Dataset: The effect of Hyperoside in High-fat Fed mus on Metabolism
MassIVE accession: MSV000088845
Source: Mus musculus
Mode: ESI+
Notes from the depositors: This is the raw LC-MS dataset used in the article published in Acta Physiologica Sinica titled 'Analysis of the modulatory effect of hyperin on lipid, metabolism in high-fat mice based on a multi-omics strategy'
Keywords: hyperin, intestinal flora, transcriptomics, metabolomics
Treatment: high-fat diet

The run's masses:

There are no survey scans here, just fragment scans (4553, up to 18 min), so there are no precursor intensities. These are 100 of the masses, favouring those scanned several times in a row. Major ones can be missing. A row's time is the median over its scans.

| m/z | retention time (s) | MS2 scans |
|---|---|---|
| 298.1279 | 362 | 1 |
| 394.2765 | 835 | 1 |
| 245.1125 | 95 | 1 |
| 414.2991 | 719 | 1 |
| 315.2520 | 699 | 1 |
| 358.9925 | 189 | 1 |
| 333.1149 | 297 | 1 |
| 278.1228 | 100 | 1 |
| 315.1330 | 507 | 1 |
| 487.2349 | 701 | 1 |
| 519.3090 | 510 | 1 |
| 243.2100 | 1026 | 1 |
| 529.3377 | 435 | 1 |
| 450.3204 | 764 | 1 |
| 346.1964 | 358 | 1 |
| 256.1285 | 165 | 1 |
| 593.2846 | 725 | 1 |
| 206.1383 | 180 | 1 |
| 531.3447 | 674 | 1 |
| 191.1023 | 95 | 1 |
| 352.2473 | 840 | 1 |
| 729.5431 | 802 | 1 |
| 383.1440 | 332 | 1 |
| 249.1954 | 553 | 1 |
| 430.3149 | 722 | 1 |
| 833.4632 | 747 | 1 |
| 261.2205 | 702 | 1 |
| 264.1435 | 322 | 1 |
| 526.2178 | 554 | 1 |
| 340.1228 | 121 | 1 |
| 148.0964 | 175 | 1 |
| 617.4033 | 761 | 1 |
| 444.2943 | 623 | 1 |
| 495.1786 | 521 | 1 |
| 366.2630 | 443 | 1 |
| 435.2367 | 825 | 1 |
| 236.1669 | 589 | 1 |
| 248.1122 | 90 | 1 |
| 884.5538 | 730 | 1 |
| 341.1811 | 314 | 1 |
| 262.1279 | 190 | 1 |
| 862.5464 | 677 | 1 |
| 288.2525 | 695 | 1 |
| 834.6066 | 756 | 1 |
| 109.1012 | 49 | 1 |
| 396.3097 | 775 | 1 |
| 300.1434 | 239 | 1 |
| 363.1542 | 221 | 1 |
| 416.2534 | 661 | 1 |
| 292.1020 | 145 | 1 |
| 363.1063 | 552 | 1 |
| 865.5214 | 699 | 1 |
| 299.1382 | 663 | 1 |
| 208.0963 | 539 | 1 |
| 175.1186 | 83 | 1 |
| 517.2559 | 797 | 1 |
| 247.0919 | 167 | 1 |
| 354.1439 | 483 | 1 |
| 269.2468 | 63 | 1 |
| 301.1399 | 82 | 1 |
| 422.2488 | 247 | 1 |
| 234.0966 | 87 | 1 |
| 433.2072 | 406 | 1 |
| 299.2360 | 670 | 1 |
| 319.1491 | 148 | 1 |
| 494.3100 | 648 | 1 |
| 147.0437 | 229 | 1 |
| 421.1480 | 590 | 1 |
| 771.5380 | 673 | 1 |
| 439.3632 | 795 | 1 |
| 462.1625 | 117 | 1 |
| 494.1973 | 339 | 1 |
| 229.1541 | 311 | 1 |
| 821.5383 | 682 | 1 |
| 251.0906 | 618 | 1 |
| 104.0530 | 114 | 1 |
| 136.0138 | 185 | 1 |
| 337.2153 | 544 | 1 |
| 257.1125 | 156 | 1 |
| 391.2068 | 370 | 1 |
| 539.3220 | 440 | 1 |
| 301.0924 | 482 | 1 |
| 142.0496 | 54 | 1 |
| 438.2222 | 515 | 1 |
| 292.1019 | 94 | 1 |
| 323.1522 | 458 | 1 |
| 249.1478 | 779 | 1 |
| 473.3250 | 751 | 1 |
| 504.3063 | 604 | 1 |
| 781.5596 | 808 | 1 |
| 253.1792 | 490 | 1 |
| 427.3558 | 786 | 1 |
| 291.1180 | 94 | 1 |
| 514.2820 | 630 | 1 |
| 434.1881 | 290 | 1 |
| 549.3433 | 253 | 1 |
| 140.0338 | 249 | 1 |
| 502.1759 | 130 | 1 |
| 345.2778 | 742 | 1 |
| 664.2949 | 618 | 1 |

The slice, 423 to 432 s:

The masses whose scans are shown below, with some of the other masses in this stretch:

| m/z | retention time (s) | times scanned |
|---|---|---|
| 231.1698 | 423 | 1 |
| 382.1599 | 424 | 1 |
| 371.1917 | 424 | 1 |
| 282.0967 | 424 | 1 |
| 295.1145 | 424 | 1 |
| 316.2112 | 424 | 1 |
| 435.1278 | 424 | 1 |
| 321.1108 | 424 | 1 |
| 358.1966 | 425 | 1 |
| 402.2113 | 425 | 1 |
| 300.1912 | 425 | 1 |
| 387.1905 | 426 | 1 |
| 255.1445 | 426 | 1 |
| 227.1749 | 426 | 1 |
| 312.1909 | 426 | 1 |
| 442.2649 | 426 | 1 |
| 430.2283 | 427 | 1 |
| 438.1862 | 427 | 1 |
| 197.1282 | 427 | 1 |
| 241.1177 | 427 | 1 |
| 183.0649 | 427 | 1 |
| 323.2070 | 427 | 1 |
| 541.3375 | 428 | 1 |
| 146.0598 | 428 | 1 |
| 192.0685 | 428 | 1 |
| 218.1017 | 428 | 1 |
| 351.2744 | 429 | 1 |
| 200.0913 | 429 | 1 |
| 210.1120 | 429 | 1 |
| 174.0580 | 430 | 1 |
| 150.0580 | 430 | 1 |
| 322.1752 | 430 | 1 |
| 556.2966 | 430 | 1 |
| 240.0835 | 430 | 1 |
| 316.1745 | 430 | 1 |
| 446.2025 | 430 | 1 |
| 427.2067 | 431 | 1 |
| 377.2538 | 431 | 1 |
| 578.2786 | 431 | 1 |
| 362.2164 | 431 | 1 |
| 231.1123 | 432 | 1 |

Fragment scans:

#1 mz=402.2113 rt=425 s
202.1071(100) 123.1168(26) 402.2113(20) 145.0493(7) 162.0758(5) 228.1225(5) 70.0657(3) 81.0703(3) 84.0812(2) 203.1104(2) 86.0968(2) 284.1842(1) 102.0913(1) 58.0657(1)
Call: Composition C19H32NO8+; not identified further. Class: Carboxylic acids and derivatives.
Peak formulas, by exact mass: m/z 402.2113 C19H32NO8+ precursor; m/z 228.1225 C11H18NO4+; m/z 202.1071 C9H16NO4+; m/z 162.0758 C6H12NO4+; m/z 145.0493 C6H9O4+; m/z 123.1168 C9H15+

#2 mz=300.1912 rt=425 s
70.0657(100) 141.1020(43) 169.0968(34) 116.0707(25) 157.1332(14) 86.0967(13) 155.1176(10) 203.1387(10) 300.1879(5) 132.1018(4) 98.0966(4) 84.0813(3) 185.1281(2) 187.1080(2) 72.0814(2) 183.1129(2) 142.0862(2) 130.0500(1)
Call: Ion C14H26N3O4+, likely [M+H]+ of C14H25N3O4; structure open. Class: Carboxylic acids and derivatives.
Chance of each structure for C14H25N3O4 [M+H]+: Ala-Ile-Pro, CCC(C)C(NC(=O)C(C)N)C(=O)N1CCCC1C(=O)O, p=0.21; Ala-Leu-Pro, CC(C)CC(NC(=O)C(C)N)C(=O)N1CCCC1C(=O)O, p=0.07; none of these, p=0.72
Peak formulas, by exact mass: m/z 203.1387 C9H19N2O3+ (loss of C5H7NO); m/z 169.0968 C8H13N2O2+; m/z 157.1332 C8H17N2O+; m/z 155.1176 C8H15N2O+; m/z 141.1020 C7H13N2O+; m/z 132.1018 C6H14NO2+; m/z 116.0707 C5H10NO2+; m/z 86.0967 C5H12N+; m/z 70.0657 C4H8N+

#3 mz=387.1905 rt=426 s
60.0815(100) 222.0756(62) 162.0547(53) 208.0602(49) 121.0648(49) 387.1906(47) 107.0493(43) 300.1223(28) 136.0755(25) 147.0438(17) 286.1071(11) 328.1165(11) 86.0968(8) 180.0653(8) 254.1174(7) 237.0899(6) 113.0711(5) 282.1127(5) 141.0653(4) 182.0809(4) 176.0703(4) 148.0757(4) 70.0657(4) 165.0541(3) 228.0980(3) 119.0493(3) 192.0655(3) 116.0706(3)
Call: Ion C21H27N2O5+, likely [M]+ of C21H27N2O5; structure open. Class: Carboxylic acids and derivatives.
Chance of each structure for C21H27N2O5 [M]+: C[N+](C)(C)C(Cc1ccc(O)cc1)C(=O)NC(Cc1ccc(O)cc1)C(=O)O (in silico), p=0.22; none of these, p=0.78
Peak formulas, by exact mass: m/z 387.1906 C21H27N2O5+ precursor; m/z 300.1223 C17H18NO4+ (loss of C4H9NO); m/z 286.1071 C16H16NO4+; m/z 282.1127 C17H16NO3+; m/z 254.1174 C16H16NO2+; m/z 237.0899 C16H13O2+; m/z 222.0756 C11H12NO4+; m/z 208.0602 C10H10NO4+; m/z 182.0809 C9H12NO3+; m/z 180.0653 C9H10NO3+; m/z 176.0703 C10H10NO2+; m/z 162.0547 C9H8NO2+; m/z 147.0438 C9H7O2+; m/z 141.0653 C6H9N2O2+; m/z 136.0755 C8H10NO+; m/z 121.0648 C8H9O+; m/z 113.0711 C5H9N2O+; m/z 107.0493 C7H7O+; m/z 86.0968 C5H12N+; m/z 60.0815 C3H10N+

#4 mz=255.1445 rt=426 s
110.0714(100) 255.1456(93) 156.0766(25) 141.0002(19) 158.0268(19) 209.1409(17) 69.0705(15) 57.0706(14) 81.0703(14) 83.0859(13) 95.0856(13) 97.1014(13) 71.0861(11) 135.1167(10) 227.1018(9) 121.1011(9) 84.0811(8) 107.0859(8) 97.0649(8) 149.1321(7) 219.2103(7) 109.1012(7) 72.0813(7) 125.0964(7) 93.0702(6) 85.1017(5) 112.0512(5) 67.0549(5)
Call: Ion C11H19N4O3+, likely [M+H]+ of C11H18N4O3; structure open. Class: Carboxylic acids and derivatives.
Peak formulas, by exact mass: m/z 255.1456 C11H19N4O3+ precursor; m/z 156.0766 C6H10N3O2+ (loss of C5H9NO); m/z 125.0964 C8H13O+; m/z 121.1011 C9H13+; m/z 112.0512 C4H6N3O+; m/z 110.0714 C5H8N3+; m/z 109.1012 C8H13+; m/z 107.0859 C8H11+; m/z 97.1014 C7H13+; m/z 97.0649 C6H9O+; m/z 95.0856 C7H11+; m/z 93.0702 C7H9+; m/z 85.1017 C6H13+; m/z 84.0811 C5H10N+; m/z 83.0859 C6H11+; m/z 81.0703 C6H9+; m/z 72.0813 C4H10N+; m/z 71.0861 C5H11+; m/z 69.0705 C5H9+; m/z 67.0549 C5H7+; m/z 57.0706 C4H9+

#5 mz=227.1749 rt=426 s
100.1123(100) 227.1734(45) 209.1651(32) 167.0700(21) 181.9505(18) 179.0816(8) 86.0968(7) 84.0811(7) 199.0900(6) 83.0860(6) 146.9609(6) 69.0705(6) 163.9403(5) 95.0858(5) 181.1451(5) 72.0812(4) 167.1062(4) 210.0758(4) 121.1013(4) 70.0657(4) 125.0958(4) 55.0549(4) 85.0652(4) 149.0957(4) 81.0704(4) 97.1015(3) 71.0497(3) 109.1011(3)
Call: Composition C12H23N2O2+; not identified further.
Peak formulas, by exact mass: m/z 227.1734 C12H23N2O2+ precursor; m/z 209.1651 C12H21N2O+ (loss of H2O); m/z 167.1062 C10H15O2+ (loss of C2H8N2); m/z 121.1013 C9H13+; m/z 100.1123 C6H14N+; m/z 95.0858 C7H11+; m/z 86.0968 C5H12N+; m/z 84.0811 C5H10N+; m/z 83.0860 C6H11+; m/z 72.0812 C4H10N+; m/z 70.0657 C4H8N+; m/z 69.0705 C5H9+

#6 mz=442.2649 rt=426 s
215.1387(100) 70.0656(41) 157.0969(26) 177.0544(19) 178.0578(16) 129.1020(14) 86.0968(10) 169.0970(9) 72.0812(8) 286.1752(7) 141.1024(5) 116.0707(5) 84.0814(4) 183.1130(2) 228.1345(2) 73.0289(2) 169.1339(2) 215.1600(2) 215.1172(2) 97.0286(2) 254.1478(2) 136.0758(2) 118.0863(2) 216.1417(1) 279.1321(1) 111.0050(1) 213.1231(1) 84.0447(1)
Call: Ion C20H36N5O6+, likely [M+H]+ of C20H35N5O6; structure open. Class: Polypeptides.
Peak formulas, by exact mass: m/z 286.1752 C13H24N3O4+; m/z 215.1387 C10H19N2O3+; m/z 177.0544 C10H9O3+; m/z 169.0970 C8H13N2O2+; m/z 157.0969 C7H13N2O2+; m/z 141.1024 C7H13N2O+; m/z 129.1020 C6H13N2O+; m/z 116.0707 C5H10NO2+; m/z 86.0968 C5H12N+; m/z 84.0814 C5H10N+; m/z 72.0812 C4H10N+; m/z 70.0656 C4H8N+

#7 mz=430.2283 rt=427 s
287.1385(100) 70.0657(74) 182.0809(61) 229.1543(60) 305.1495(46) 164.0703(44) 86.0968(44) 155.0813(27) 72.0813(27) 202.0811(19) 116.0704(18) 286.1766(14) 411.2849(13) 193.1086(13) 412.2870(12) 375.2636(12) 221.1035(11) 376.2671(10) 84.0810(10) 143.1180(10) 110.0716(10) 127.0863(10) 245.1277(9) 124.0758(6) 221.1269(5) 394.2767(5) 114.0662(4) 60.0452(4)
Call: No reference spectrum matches. No confident formula. By mass alone: 155.0813 C7H11N2O2+, 143.1180 C7H15N2O+, 127.0863 C6H11N2O+, 124.0758 C7H10NO+, 116.0704 C5H10NO2+, 110.0716 C5H8N3+, 86.0968 C5H12N+, 84.0810 C5H10N+.

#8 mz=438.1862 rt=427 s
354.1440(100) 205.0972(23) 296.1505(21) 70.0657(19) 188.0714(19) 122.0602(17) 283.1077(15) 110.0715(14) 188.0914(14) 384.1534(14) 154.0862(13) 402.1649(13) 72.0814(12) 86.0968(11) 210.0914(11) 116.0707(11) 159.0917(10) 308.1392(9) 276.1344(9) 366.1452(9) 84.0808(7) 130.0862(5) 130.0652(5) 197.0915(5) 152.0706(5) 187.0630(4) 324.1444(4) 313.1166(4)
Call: Ion C20H28N3O8+, likely [M+H]+ of C20H27N3O8; structure open. Class: Carboxylic acids and derivatives.
Peak formulas, by exact mass: m/z 402.1649 C20H24N3O6+ (loss of 2 H2O); m/z 384.1534 C17H24N2O8+•; m/z 366.1452 C20H20N3O4+; m/z 354.1440 C19H20N3O4+; m/z 324.1444 C16H22NO6+; m/z 308.1392 C18H18N3O2+; m/z 276.1344 C14H18N3O3+; m/z 210.0914 C14H12NO+; m/z 205.0972 C11H13N2O2+; m/z 197.0915 C9H13N2O3+; m/z 188.0914 C8H14NO4+; m/z 188.0714 C11H10NO2+; m/z 159.0917 C10H11N2+; m/z 154.0862 C8H12NO2+; m/z 152.0706 C8H10NO2+; m/z 130.0862 C6H12NO2+; m/z 130.0652 C9H8N+; m/z 122.0602 C7H8NO+; m/z 116.0707 C5H10NO2+; m/z 110.0715 C5H8N3+; m/z 86.0968 C5H12N+; m/z 84.0808 C5H10N+; m/z 72.0814 C4H10N+; m/z 70.0657 C4H8N+

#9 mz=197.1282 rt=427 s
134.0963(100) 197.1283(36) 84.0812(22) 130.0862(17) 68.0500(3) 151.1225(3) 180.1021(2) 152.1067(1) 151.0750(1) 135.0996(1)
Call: Composition C10H17N2O2+; not identified further. Class: Carboxylic acids and derivatives.
Peak formulas, by exact mass: m/z 197.1283 C10H17N2O2+ precursor; m/z 134.0963 C9H12N+ (loss of CH5NO2); m/z 130.0862 C6H12NO2+ (loss of C4H5N); m/z 84.0812 C5H10N+

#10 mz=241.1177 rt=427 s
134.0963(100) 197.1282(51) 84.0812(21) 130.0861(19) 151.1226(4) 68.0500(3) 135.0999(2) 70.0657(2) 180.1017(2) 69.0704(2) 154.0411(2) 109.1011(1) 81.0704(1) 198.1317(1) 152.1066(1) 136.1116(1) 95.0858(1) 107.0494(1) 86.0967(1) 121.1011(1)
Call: Ion C11H17N2O4+, likely [M+H]+ of C11H16N2O4; structure open. Class: Carboxylic acids and derivatives.
Chance of each structure for C11H16N2O4 [M+H]+: NC(CCCCn1cccc1C(=O)O)C(=O)O (in silico), p=0.12; none of these, p=0.88
Peak formulas, by exact mass: m/z 197.1282 C10H17N2O2+ (loss of CO2); m/z 134.0963 C9H12N+; m/z 130.0861 C6H12NO2+; m/z 84.0812 C5H10N+

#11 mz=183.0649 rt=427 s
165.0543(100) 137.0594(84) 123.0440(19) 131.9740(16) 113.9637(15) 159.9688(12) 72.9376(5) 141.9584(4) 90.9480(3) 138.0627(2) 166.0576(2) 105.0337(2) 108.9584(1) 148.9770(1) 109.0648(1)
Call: [M+H]+ of C9H10O4; best candidate, uncertain: 3,5-Dihydroxyphenylpropionoic acid, O=C(O)CCc1cc(O)cc(O)c1.
Chance of each structure for C9H10O4 [M+H]+: 3,5-Dihydroxyphenylpropionoic acid, O=C(O)CCc1cc(O)cc(O)c1, p=0.62; none of these, p=0.38
Peak formulas, by exact mass: m/z 165.0543 C9H9O3+ (loss of H2O); m/z 137.0594 C8H9O2+ (loss of CH2O2); m/z 123.0440 C7H7O2+ (loss of C2H4O2)

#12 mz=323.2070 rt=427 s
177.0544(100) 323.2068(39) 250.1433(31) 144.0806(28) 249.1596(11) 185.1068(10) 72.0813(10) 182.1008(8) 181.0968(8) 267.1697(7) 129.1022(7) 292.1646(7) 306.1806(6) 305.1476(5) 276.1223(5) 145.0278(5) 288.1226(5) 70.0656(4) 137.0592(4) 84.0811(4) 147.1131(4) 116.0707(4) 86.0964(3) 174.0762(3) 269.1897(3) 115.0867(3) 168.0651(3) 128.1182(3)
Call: Ion C16H27N4O3+, likely [M+H]+ of C16H26N4O3; structure open.
Peak formulas, by exact mass: m/z 323.2068 C16H27N4O3+ precursor; m/z 306.1806 C16H24N3O3+ (loss of NH3); m/z 292.1646 C15H22N3O3+ (loss of CH5N); m/z 267.1697 C14H23N2O3+ (loss of C2H4N2); m/z 250.1433 C14H20NO3+ (loss of C2H7N3); m/z 249.1596 C14H21N2O2+ (loss of C2H6N2O); m/z 181.0968 C9H13N2O2+; m/z 177.0544 C10H9O3+; m/z 145.0278 C9H5O2+; m/z 144.0806 C10H10N+; m/z 129.1022 C6H13N2O+; m/z 72.0813 C4H10N+; m/z 70.0656 C4H8N+

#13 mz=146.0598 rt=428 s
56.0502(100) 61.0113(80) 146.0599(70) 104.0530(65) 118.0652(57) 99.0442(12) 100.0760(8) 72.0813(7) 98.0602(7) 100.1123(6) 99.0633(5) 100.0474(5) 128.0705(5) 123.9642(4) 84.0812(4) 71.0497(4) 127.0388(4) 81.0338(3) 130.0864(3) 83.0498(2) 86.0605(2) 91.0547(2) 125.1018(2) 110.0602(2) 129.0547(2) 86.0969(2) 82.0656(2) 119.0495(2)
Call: Tentative composition C9H8NO+.

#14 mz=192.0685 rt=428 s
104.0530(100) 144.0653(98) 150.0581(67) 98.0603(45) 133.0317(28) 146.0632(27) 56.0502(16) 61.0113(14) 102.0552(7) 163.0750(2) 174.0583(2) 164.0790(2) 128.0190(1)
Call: [M+H]+, C7H13NO3S, CSCCC(N=C(C)O)C(=O)O, N-acetyl-dl-methionine [level 2] Ambiguous: CCCC(=O)NC(CS)C(=O)O fits too. Class: Organic acids and derivatives / Carboxylic acids and derivatives.
Peak formulas, by exact mass: m/z 150.0581 C5H12NO2S+ (loss of C2H2O); m/z 146.0632 C6H12NOS+ (loss of CH2O2); m/z 144.0653 C6H10NO3+ (loss of CH4S); m/z 133.0317 C5H9O2S+ (loss of C2H5NO); m/z 104.0530 C4H10NS+ (loss of C3H4O3); m/z 102.0552 C4H8NO2+ (loss of C3H6OS); m/z 98.0603 C5H8NO+ (loss of C2H6O2S); m/z 61.0113 C2H5S+; m/z 56.0502 C3H6N+

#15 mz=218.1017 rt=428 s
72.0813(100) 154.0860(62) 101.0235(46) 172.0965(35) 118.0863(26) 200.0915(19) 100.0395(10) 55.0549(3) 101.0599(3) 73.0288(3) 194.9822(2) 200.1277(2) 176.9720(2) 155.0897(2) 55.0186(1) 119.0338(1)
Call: Composition C9H16NO5+; not identified further. Class: Carboxylic acids and derivatives.
Peak formulas, by exact mass: m/z 200.0915 C9H14NO4+ (loss of H2O); m/z 172.0965 C8H14NO3+ (loss of CH2O2); m/z 154.0860 C8H12NO2+ (loss of CH2O2 + H2O); m/z 118.0863 C5H12NO2+; m/z 101.0235 C4H5O3+; m/z 100.0395 C4H6NO2+; m/z 72.0813 C4H10N+

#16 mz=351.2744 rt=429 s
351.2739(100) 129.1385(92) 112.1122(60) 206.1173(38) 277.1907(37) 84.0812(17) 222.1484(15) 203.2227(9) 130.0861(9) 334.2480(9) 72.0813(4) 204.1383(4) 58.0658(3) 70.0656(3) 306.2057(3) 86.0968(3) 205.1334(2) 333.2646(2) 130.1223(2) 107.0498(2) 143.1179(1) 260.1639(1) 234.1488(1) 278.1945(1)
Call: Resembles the [M+H-H2O]+ spectrum of FA 8:2;O amide of spermine (m/z 323.2805); the precursor differs by +CO. That gives C19H35N4O2+. The scaffold is a hypothesis.
Peak formulas, by exact mass: m/z 351.2739 C19H35N4O2+ precursor; m/z 277.1907 C16H25N2O2+ (loss of C3H10N2); m/z 206.1173 C12H16NO2+; m/z 205.1334 C12H17N2O+; m/z 129.1385 C7H17N2+; m/z 112.1122 C7H14N+; m/z 84.0812 C5H10N+; m/z 72.0813 C4H10N+; m/z 58.0658 C3H8N+

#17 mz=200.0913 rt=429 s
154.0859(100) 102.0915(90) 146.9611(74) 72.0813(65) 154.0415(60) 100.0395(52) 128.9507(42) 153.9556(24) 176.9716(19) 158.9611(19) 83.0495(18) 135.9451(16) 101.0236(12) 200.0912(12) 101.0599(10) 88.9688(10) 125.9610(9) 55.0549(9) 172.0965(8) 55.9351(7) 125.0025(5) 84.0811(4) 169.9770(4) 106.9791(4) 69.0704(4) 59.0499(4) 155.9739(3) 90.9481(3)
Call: [M+H-H2O]+ of C9H15NO5; best candidate, uncertain: 2-(3-carboxypropanoylamino)-3-methylbutanoic acid, CC(C)C(NC(=O)CCC(=O)O)C(=O)O.
Chance of each structure for C9H15NO5 [M+H-H2O]+: 2-(3-carboxypropanoylamino)-3-methylbutanoic acid, CC(C)C(NC(=O)CCC(=O)O)C(=O)O, p=0.68; none of these, p=0.32
Peak formulas, by exact mass: m/z 200.0912 C9H14NO4+ precursor; m/z 172.0965 C8H14NO3+ (loss of CO); m/z 154.0859 C8H12NO2+ (loss of CH2O2); m/z 102.0915 C5H12NO+ (loss of C4H2O3); m/z 101.0599 C5H9O2+ (loss of C4H5NO2); m/z 101.0236 C4H5O3+ (loss of C5H9NO); m/z 100.0395 C4H6NO2+; m/z 84.0811 C5H10N+; m/z 83.0495 C5H7O+; m/z 72.0813 C4H10N+; m/z 55.0549 C4H7+

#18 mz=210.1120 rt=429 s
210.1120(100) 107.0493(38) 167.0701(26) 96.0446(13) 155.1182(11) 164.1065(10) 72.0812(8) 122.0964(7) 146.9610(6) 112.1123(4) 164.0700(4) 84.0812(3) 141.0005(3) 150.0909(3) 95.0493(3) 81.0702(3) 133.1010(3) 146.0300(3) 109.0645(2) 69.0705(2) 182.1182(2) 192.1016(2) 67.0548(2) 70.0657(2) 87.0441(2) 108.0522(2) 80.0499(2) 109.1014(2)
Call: Ion C11H16NO3+, likely [M+H]+ of C11H15NO3; structure open.
Peak formulas, by exact mass: m/z 210.1120 C11H16NO3+ precursor; m/z 192.1016 C11H14NO2+ (loss of H2O); m/z 182.1182 C10H16NO2+ (loss of CO); m/z 167.0701 C9H11O3+ (loss of C2H5N); m/z 164.1065 C10H14NO+ (loss of CH2O2); m/z 164.0700 C9H10NO2+ (loss of C2H6O); m/z 150.0909 C9H12NO+ (loss of C2H4O2); m/z 133.1010 C10H13+ (loss of CH3NO3); m/z 122.0964 C8H12N+ (loss of C3H4O3); m/z 112.1123 C7H14N+ (loss of C4H2O3); m/z 109.1014 C8H13+; m/z 109.0645 C7H9O+; m/z 107.0493 C7H7O+; m/z 96.0446 C5H6NO+; m/z 95.0493 C6H7O+; m/z 87.0441 C4H7O2+; m/z 84.0812 C5H10N+; m/z 81.0702 C6H9+; m/z 80.0499 C5H6N+; m/z 72.0812 C4H10N+; m/z 70.0657 C4H8N+; m/z 69.0705 C5H9+; m/z 67.0548 C5H7+

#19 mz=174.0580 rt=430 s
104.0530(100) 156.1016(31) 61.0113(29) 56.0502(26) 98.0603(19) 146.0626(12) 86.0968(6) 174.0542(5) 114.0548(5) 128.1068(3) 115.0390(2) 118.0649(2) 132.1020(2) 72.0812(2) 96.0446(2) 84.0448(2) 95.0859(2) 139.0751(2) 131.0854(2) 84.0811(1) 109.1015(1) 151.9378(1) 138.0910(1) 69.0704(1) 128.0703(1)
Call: Comes out with scan 14, and together they fit one molecule, C7H13NO3S, as [M+H]+ there and [M+H-H2O]+ here. [M+H-H2O]+ of C7H13NO3S; best candidate, uncertain: N-acetyl-dl-methionine, CSCCC(NC(C)=O)C(=O)O. Class: Carboxylic acids and derivatives.
Chance of each structure for C7H13NO3S [M+H-H2O]+: N-acetyl-dl-methionine, CSCCC(NC(C)=O)C(=O)O, p=0.54; none of these, p=0.46
Peak formulas, by exact mass: m/z 146.0626 C6H12NOS+ (loss of CO); m/z 114.0548 C5H8NO2+ (loss of C2H4S); m/z 104.0530 C4H10NS+ (loss of C3H2O2); m/z 98.0603 C5H8NO+ (loss of C2H4OS); m/z 86.0968 C5H12N+ (loss of C2O2S); m/z 61.0113 C2H5S+; m/z 56.0502 C3H6N+

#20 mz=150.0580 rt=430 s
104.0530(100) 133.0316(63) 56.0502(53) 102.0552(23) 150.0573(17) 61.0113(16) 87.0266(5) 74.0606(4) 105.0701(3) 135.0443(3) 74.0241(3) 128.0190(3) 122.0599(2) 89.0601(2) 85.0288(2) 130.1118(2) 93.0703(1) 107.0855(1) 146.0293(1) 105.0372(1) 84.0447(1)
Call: [M+H]+ of Methionine (C5H11NO2S); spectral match. CSCCC(N)C(=O)O. Class: Carboxylic acids and derivatives.
Peak formulas, by exact mass: m/z 150.0573 C5H12NO2S+ precursor; m/z 133.0316 C5H9O2S+ (loss of NH3); m/z 105.0372 C4H9OS+ (loss of CH3NO); m/z 104.0530 C4H10NS+ (loss of CH2O2); m/z 102.0552 C4H8NO2+ (loss of CH4S); m/z 87.0266 C4H7S+ (loss of CH5NO2); m/z 85.0288 C4H5O2+; m/z 84.0447 C4H6NO+; m/z 74.0606 C3H8NO+ (loss of C2H4OS); m/z 74.0241 C2H4NO2+ (loss of C3H8S); m/z 61.0113 C2H5S+ (loss of C3H7NO2); m/z 56.0502 C3H6N+ (loss of C2H6O2S)

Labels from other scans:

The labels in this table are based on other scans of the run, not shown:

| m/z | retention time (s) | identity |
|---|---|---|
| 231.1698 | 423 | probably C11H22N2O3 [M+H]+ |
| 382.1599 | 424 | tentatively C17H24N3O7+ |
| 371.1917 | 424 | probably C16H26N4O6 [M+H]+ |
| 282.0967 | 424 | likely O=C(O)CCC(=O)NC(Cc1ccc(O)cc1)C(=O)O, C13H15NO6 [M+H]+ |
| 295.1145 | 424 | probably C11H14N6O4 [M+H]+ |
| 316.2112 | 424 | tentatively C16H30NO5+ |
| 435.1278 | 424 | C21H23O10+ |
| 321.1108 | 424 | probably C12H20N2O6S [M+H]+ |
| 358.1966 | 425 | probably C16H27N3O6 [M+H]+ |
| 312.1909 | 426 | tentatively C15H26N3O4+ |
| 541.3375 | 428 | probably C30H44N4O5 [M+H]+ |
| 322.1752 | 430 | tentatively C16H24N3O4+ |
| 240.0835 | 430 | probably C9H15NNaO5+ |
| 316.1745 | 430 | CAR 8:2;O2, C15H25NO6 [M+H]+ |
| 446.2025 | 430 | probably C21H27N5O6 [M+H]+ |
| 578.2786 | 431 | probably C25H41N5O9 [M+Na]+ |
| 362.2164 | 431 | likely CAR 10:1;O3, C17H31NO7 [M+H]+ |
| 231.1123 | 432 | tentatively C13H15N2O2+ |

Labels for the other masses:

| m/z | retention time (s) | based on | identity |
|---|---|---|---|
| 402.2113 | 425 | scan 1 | C19H32NO8+ |
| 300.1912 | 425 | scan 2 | probably C14H25N3O4 [M+H]+ |
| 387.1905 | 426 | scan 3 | probably C21H27N2O5 [M]+ |
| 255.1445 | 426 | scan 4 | probably C11H18N4O3 [M+H]+ |
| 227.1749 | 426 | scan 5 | C12H23N2O2+ |
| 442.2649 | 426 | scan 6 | probably C20H35N5O6 [M+H]+ |
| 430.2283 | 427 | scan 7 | not assigned |
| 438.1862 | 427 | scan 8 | probably C20H27N3O8 [M+H]+ |
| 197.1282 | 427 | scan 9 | C10H17N2O2+ |
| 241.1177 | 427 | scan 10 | probably C11H16N2O4 [M+H]+ |
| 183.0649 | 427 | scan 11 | tentatively 3,5-Dihydroxyphenylpropionoic acid, C9H10O4 [M+H]+ |
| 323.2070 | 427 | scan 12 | probably C16H26N4O3 [M+H]+ |
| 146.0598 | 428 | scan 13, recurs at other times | tentatively C9H8NO+ (perhaps background, or a peak's tail) |
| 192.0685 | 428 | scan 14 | putatively N-acetyl-dl-methionine or an isomer, C7H13NO3S [M+H]+ |
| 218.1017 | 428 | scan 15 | C9H16NO5+ |
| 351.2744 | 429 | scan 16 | C19H35N4O2+ |
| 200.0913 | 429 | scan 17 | tentatively 2-(3-carboxypropanoylamino)-3-methylbutanoic acid, C9H15NO5 [M+H-H2O]+ |
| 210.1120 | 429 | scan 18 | probably C11H15NO3 [M+H]+ |
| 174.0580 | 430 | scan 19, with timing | probably [M+H-H2O]+ of the molecule that gives 192.0685 (putatively N-acetyl-dl-methionine or an isomer) |
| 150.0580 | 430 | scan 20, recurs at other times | putatively Methionine, C5H11NO2S [M+H]+ (perhaps background, or a peak's tail) |
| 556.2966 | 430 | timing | probably [M+H]+ of the molecule that gives 578.2786 (C25H41N5O9) |
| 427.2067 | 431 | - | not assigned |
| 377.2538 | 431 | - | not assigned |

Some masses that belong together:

- At 428 s, 2 masses probably come from one molecule, putatively N-acetyl-dl-methionine or an isomer (C7H13NO3S): 192.0685 [M+H]+ and 174.0580 [M+H-H2O]+.
- At 431 s, 2 masses probably come from one molecule, C25H41N5O9: 578.2786 [M+Na]+ and 556.2966 [M+H]+.